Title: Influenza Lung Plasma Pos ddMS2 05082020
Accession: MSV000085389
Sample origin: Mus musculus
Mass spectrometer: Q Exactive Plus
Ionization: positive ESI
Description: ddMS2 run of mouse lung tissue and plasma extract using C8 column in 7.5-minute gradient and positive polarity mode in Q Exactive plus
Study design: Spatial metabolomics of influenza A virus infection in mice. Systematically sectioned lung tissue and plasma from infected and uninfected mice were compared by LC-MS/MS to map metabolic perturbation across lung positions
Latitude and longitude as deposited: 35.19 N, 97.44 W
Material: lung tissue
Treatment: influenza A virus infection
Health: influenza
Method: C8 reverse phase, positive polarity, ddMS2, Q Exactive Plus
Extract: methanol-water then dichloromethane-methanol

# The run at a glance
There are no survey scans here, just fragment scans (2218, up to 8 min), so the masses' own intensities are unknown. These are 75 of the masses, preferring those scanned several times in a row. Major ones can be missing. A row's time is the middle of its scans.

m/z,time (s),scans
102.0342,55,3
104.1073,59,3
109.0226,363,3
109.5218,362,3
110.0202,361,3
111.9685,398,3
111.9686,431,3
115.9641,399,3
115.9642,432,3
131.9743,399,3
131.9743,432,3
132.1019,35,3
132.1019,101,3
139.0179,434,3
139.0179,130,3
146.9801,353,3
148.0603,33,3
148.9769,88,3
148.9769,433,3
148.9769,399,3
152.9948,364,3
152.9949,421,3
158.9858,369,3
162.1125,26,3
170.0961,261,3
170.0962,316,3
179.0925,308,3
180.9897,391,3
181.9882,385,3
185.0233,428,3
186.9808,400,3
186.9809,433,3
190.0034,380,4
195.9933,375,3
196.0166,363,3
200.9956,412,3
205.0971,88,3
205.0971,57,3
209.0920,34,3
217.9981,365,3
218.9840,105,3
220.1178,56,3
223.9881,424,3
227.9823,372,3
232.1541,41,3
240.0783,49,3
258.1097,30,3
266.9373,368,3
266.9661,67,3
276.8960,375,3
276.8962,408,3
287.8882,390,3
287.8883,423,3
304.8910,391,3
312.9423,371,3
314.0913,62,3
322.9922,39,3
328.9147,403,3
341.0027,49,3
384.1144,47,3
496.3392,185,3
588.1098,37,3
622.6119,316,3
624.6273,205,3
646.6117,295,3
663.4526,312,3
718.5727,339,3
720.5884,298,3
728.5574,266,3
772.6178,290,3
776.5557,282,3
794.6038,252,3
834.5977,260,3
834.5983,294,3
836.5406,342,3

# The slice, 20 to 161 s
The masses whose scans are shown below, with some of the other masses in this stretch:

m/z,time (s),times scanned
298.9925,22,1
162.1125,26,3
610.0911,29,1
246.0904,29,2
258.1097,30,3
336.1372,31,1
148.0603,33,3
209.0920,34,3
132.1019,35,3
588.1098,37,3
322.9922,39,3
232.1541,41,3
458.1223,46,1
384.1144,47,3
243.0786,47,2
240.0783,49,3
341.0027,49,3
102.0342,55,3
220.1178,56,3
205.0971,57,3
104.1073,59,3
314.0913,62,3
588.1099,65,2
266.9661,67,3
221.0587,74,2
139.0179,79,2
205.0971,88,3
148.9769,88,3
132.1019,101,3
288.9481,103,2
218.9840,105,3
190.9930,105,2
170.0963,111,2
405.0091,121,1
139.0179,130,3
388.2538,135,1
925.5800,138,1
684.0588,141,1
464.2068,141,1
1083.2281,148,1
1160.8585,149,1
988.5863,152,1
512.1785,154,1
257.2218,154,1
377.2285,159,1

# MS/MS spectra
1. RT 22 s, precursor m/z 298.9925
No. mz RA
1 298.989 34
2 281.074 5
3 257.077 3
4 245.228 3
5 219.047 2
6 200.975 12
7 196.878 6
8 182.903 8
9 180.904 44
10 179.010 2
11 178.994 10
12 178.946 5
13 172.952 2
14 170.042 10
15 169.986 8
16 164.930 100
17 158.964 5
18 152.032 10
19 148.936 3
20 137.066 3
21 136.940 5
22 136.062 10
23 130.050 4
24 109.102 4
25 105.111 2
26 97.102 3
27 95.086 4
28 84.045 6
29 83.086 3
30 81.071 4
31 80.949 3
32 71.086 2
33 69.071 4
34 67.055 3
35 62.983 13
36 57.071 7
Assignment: Probably not a sample metabolite as such: iron adduct ion, FeC13H11N2OS+. Estimated probability 0.69.

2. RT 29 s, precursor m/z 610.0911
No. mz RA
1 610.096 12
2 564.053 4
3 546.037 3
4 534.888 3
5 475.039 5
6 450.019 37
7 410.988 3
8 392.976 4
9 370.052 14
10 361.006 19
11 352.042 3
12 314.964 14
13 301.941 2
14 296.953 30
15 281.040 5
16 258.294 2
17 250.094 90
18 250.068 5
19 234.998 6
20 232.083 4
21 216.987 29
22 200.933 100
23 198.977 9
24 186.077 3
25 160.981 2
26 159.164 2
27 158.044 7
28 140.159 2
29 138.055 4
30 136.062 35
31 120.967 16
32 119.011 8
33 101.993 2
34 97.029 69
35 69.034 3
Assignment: Ion formula C17H27N5NaO14P2+; adduct and structure open. Estimated probability 0.99. Likely class: Purine nucleotides.
Fragment ions:
  610.096 = C17H27N5NaO14P2+ (precursor)
  564.053 = C15H21N5NaO13P2+ (loss of C2H6O)
  198.977 = C5H5NaO5P+
  136.062 = C5H6N5+
  119.011 = C5H4NaO2+
  97.029 = C5H5O2+

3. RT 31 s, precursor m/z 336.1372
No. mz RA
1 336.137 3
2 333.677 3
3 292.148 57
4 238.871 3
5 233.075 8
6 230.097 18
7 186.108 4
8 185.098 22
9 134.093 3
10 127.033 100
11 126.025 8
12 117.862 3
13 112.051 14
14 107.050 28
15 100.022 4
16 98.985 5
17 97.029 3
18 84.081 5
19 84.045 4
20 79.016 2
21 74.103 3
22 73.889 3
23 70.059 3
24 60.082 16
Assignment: Tentative composition C16H22N3O3S+. Estimated probability 0.51.
Fragment ions:
  336.137 = C16H22N3O3S+ (precursor)
  292.148 = C15H22N3OS+ (loss of CO2)
  233.075 = C12H13N2OS+
  230.097 = C9H16N3O2S+
  127.033 = C5H7N2S+
  112.051 = C4H6N3O+
  107.050 = C7H7O+
  100.022 = C4H6NS+
  84.081 = C5H10N+
  84.045 = C4H6NO+
  60.082 = C3H10N+
Possible structures for C16H21N3O3S [M+H]+ (probability):
  C[N+](C)(C)C(Cc1cnc(SCc2ccc(O)cc2)[nH]1)C(=O)[O-] (in silico), p=15%
  other, p=85%

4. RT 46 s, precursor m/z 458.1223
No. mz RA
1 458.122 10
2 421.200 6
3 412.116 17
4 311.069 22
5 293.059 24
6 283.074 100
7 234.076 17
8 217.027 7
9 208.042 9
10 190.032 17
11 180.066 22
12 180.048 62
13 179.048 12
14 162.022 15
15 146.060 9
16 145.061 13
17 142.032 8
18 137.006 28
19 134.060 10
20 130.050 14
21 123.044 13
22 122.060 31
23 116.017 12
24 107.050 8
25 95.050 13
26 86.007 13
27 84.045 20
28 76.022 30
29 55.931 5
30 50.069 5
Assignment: Ion C18H24N3O9S+, likely [M+H]+ of C18H23N3O9S; structure open. Estimated probability 0.82.
Fragment ions:
  458.122 = C18H24N3O9S+ (precursor)
  293.059 = C10H15NO7S+•
  234.076 = C12H12NO4+
  180.066 = C9H10NO3+
  180.048 = C9H10NOS+
  146.060 = C9H8NO+
  145.061 = C5H9N2O3+
  142.032 = C6H8NOS+
  137.006 = C7H5OS+
  134.060 = C8H8NO+
  130.050 = C5H8NO3+
  123.044 = C7H7O2+
  122.060 = C7H8NO+
  116.017 = C4H6NOS+
  107.050 = C7H7O+
  95.050 = C6H7O+
  86.007 = C3H4NS+
  84.045 = C4H6NO+
  76.022 = C2H6NS+

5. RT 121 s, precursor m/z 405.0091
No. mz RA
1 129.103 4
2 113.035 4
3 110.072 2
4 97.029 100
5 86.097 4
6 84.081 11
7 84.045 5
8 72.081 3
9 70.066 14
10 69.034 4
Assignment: [M+H]+ of C9H14N2O12P2, probably Uridine 5'-diphosphate, O=c1ccn(C2OC(COP(=O)(O)OP(=O)(O)O)C(O)C2O)c(=O)[nH]1. Estimated probability 0.73. Likely class: Pyrimidine nucleotides.
Fragment ions:
  129.103 = C6H13N2O+
  113.035 = C4H5N2O2+
  97.029 = C5H5O2+
  84.081 = C5H10N+
  84.045 = C4H6NO+
  70.066 = C4H8N+
  69.034 = C4H5O+
Possible structures for C9H14N2O12P2 [M+H]+ (probability):
  Uridine 5'-diphosphate, O=c1ccn(C2OC(COP(=O)(O)OP(=O)(O)O)C(O)C2O)c(=O)[nH]1, p=73%
  other, p=27%

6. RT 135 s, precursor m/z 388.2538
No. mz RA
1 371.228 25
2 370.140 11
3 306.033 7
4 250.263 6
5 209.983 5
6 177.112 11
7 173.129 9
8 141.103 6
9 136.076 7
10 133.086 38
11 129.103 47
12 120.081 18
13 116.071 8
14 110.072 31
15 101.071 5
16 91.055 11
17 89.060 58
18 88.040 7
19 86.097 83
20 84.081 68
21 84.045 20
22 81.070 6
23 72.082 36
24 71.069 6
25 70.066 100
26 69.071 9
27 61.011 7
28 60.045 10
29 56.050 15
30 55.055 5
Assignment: Ion formula C16H38NO9+; adduct and structure open. Estimated probability 0.94. Likely class: Organooxygen compounds. This scan alone may not settle the call.
Fragment ions:
  371.228 = C16H35O9+ (loss of NH3)
  177.112 = C8H17O4+
  133.086 = C6H13O3+
  91.055 = C7H7+
  89.060 = C4H9O2+
  81.070 = C6H9+
  69.071 = C5H9+
  55.055 = C4H7+

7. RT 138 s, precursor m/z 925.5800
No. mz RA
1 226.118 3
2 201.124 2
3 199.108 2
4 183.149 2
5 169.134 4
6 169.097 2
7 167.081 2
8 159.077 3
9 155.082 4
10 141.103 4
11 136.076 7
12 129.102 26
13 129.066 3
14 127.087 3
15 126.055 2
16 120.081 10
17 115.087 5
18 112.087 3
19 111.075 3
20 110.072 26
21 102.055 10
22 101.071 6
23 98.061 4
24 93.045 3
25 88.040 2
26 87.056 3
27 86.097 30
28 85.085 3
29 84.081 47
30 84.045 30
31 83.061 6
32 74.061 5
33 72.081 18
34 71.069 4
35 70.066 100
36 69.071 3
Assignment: Low-mass fragments fit 120.081 C8H10N+, 110.072 C5H8N3+, 102.055 C4H8NO2+, 101.071 C4H9N2O+, 86.097 C5H12N+, 84.081 C5H10N+, 84.045 C4H6NO+, 83.061 C4H7N2+, 74.061 C3H8NO+, 72.081 C4H10N+, 70.066 C4H8N+.

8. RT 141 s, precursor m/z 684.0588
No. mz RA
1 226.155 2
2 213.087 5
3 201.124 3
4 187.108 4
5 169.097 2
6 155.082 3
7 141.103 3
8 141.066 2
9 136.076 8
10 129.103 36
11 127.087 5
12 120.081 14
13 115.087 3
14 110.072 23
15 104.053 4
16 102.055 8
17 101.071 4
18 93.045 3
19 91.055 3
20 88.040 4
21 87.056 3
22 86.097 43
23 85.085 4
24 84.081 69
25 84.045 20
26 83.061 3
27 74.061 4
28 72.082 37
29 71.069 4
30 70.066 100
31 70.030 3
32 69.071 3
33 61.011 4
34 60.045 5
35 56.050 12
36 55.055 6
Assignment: Low-mass fragments fit 120.081 C8H10N+, 110.072 C5H8N3+, 102.055 C4H8NO2+, 86.097 C5H12N+, 84.081 C5H10N+, 84.045 C4H6NO+, 72.082 C4H10N+, 70.066 C4H8N+, 60.045 C2H6NO+, 56.050 C3H6N+, 55.055 C4H7+.

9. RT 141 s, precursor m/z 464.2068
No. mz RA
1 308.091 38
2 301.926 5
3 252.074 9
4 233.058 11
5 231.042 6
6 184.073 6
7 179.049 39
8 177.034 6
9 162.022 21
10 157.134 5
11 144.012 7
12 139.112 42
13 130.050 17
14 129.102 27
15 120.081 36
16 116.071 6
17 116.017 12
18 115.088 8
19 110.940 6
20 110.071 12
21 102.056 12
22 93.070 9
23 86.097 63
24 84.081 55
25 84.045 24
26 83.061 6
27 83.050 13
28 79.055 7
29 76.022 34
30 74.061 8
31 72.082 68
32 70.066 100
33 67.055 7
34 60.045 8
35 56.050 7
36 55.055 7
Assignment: Likely 4-hydroxynonenal glutathione, CCCCCC(O)C(CC=O)SCC(NC(=O)CCC(N)C(=O)O)C(=O)NCC(=O)O or a close isomer (C19H33N3O8S, [M+H]+). Estimated probability 0.75. Likely class: Carboxylic acids and derivatives. This scan alone may not settle the call.
Fragment ions:
  162.022 = C5H8NO3S+
  157.134 = C8H17N2O+
  144.012 = C5H6NO2S+
  139.112 = C9H15O+
  130.050 = C5H8NO3+
  129.102 = C6H13N2O+
  120.081 = C8H10N+
  116.071 = C5H10NO2+
  116.017 = C4H6NOS+
  115.088 = C5H11N2O+
  110.071 = C5H8N3+
  102.056 = C4H8NO2+
  93.070 = C7H9+
  86.097 = C5H12N+
  84.081 = C5H10N+
  84.045 = C4H6NO+
  83.061 = C4H7N2+
  83.050 = C5H7O+
  79.055 = C6H7+
  76.022 = C2H6NS+
  74.061 = C3H8NO+
  72.082 = C4H10N+
  70.066 = C4H8N+
  67.055 = C5H7+
  60.045 = C2H6NO+
  56.050 = C3H6N+
  55.055 = C4H7+

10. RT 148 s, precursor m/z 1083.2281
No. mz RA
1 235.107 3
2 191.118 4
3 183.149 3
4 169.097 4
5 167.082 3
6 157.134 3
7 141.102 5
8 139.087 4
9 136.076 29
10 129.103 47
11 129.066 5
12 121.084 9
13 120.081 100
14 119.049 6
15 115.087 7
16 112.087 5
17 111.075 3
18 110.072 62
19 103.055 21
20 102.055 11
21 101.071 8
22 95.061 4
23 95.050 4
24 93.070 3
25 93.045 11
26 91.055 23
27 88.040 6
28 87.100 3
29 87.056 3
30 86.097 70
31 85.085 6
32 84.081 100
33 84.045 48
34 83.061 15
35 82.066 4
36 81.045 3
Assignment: Low-mass fragments fit 129.066 C5H9N2O2+, 120.081 C8H10N+, 115.087 C5H11N2O+, 110.072 C5H8N3+, 103.055 C8H7+, 102.055 C4H8NO2+, 101.071 C4H9N2O+, 93.045 C5H5N2+, 91.055 C7H7+, 88.040 C3H6NO2+, 86.097 C5H12N+, 84.081 C5H10N+, 84.045 C4H6NO+, 83.061 C4H7N2+.

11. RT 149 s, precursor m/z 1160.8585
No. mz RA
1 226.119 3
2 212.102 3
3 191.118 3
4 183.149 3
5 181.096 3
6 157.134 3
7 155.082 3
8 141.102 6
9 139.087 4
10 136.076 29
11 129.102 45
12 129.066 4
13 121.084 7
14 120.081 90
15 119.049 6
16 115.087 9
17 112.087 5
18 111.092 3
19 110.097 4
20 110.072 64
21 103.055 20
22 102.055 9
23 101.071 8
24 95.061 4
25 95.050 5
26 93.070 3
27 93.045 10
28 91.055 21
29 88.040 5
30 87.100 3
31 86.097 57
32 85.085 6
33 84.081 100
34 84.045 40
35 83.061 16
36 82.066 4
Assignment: Low-mass fragments fit 120.081 C8H10N+, 115.087 C5H11N2O+, 110.072 C5H8N3+, 103.055 C8H7+, 102.055 C4H8NO2+, 101.071 C4H9N2O+, 95.050 C6H7O+, 93.045 C5H5N2+, 91.055 C7H7+, 86.097 C5H12N+, 84.081 C5H10N+, 84.045 C4H6NO+, 83.061 C4H7N2+.

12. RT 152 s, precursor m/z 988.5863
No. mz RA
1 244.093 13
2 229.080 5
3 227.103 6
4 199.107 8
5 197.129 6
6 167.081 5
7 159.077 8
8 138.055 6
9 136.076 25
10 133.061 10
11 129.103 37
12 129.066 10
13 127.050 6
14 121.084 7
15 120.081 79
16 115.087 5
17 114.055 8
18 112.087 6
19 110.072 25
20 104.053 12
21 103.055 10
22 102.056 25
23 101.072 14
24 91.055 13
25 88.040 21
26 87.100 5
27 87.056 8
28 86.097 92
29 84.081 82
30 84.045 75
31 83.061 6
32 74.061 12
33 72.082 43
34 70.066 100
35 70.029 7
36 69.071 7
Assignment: Low-mass fragments fit 159.077 C6H11N2O3+, 138.055 C7H8NO2+, 129.066 C5H9N2O2+, 127.050 C5H7N2O2+, 120.081 C8H10N+, 115.087 C5H11N2O+, 114.055 C5H8NO2+, 112.087 C5H10N3+, 110.072 C5H8N3+, 103.055 C8H7+, 102.056 C4H8NO2+, 101.072 C4H9N2O+, 91.055 C7H7+, 88.040 C3H6NO2+, 87.056 C3H7N2O+, 86.097 C5H12N+, 84.081 C5H10N+, 84.045 C4H6NO+, 83.061 C4H7N2+, 74.061 C3H8NO+, 72.082 C4H10N+, 70.066 C4H8N+, 70.029 C3H4NO+, 69.071 C5H9+.

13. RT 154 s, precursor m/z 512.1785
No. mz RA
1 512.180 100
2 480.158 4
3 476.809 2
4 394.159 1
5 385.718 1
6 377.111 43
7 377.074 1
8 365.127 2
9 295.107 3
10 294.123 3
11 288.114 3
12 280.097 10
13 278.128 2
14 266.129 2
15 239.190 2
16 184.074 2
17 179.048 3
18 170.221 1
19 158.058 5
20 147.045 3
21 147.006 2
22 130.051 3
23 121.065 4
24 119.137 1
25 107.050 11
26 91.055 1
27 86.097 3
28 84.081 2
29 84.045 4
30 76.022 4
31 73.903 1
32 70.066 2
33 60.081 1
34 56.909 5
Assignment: Low-mass fragments fit 130.051 C5H8NO3+, 107.050 C7H7O+, 86.097 C5H12N+, 84.045 C4H6NO+.

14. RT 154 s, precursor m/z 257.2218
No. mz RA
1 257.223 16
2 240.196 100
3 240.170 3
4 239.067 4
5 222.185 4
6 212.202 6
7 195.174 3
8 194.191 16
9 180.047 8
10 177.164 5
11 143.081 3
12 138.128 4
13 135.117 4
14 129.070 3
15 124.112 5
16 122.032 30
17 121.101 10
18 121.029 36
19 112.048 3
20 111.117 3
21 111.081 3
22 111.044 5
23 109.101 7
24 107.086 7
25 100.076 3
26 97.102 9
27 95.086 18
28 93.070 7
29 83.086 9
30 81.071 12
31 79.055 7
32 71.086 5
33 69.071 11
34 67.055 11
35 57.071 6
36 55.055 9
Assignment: Tentative composition C14H29N2O2+. Estimated probability 0.69.
Fragment ions:
  257.223 = C14H29N2O2+ (precursor)
  240.196 = C14H26NO2+ (loss of NH3)
  212.202 = C13H26NO+ (loss of CH3NO)
  194.191 = C13H24N+ (loss of CH5NO2)
  177.164 = C13H21+
  135.117 = C10H15+
  124.112 = C8H14N+
  121.101 = C9H13+
  111.044 = C6H7O2+
  109.101 = C8H13+
  107.086 = C8H11+
  97.102 = C7H13+
  95.086 = C7H11+
  93.070 = C7H9+
  83.086 = C6H11+
  81.071 = C6H9+
  79.055 = C6H7+
  71.086 = C5H11+
  69.071 = C5H9+
  67.055 = C5H7+
  57.071 = C4H9+
  55.055 = C4H7+
Possible structures for C14H28N2O2 [M+H]+ (probability):
  tetradecanediamide, NC(=O)CCCCCCCCCCCCC(N)=O, p=46%
  other, p=54%

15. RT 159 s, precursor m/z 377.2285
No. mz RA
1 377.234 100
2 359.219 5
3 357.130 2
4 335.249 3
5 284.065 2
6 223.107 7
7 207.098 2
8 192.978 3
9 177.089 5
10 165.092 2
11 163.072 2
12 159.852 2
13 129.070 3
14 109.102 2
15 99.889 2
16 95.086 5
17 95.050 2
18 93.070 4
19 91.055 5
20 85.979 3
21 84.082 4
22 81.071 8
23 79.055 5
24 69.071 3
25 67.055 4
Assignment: Candidate ion formulas, none certain: C17H33N2O7+, score 0.73. If right, neutral C17H32N2O7, [M+H]+. Assuming C17H33N2O7+: fragment formulas: 359.219 C17H31N2O6+, 207.098 C7H15N2O5+, 165.092 C10H13O2+, 163.072 C5H11N2O4+, 129.070 C10H9+, 109.102 C8H13+, 95.086 C7H11+, 95.050 C6H7O+, 93.070 C7H9+, 91.055 C7H7+, 84.082 C5H10N+, 81.071 C6H9+, 79.055 C6H7+, 69.071 C5H9+, 67.055 C5H7+.

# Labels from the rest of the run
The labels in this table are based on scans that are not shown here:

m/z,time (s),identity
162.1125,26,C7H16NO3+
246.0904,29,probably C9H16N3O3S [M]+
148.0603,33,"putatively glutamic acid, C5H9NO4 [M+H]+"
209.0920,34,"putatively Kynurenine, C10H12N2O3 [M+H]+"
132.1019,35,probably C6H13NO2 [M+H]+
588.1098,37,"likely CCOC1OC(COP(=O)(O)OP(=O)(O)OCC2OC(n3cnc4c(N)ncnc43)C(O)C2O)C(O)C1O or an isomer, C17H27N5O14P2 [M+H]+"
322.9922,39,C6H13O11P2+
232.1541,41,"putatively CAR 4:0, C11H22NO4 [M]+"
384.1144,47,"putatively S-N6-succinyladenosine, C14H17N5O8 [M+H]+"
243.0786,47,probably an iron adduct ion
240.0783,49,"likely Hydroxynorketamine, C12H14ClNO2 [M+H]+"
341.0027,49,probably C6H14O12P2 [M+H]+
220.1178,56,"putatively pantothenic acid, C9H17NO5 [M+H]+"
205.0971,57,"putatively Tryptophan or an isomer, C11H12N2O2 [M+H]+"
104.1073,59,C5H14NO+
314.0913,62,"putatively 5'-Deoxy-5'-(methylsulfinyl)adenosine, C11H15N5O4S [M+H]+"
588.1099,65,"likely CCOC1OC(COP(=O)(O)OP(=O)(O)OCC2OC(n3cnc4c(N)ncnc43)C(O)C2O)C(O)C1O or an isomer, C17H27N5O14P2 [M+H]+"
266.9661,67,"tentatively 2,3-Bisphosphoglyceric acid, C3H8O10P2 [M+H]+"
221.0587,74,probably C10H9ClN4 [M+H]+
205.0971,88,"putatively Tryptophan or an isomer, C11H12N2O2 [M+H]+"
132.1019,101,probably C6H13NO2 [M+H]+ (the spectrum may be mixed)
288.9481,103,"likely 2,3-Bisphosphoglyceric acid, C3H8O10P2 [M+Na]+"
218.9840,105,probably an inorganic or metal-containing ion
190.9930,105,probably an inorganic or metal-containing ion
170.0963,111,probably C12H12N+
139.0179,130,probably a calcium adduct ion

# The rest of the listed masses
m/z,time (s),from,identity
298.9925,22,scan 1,probably an iron adduct ion
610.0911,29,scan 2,C17H27N5NaO14P2+
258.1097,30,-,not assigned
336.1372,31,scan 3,tentatively C16H22N3O3S+
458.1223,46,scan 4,probably C18H23N3O9S [M+H]+
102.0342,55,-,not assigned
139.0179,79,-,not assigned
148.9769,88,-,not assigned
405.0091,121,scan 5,"likely Uridine 5'-diphosphate, C9H14N2O12P2 [M+H]+"
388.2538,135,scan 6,probably C16H38NO9+
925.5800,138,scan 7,not assigned
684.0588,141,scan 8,not assigned
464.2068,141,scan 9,"likely 4-hydroxynonenal glutathione or an isomer, C19H33N3O8S [M+H]+"
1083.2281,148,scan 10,not assigned
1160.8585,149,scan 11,not assigned
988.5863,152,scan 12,not assigned
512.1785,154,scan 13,not assigned
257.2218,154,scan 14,tentatively C14H29N2O2+
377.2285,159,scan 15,not assigned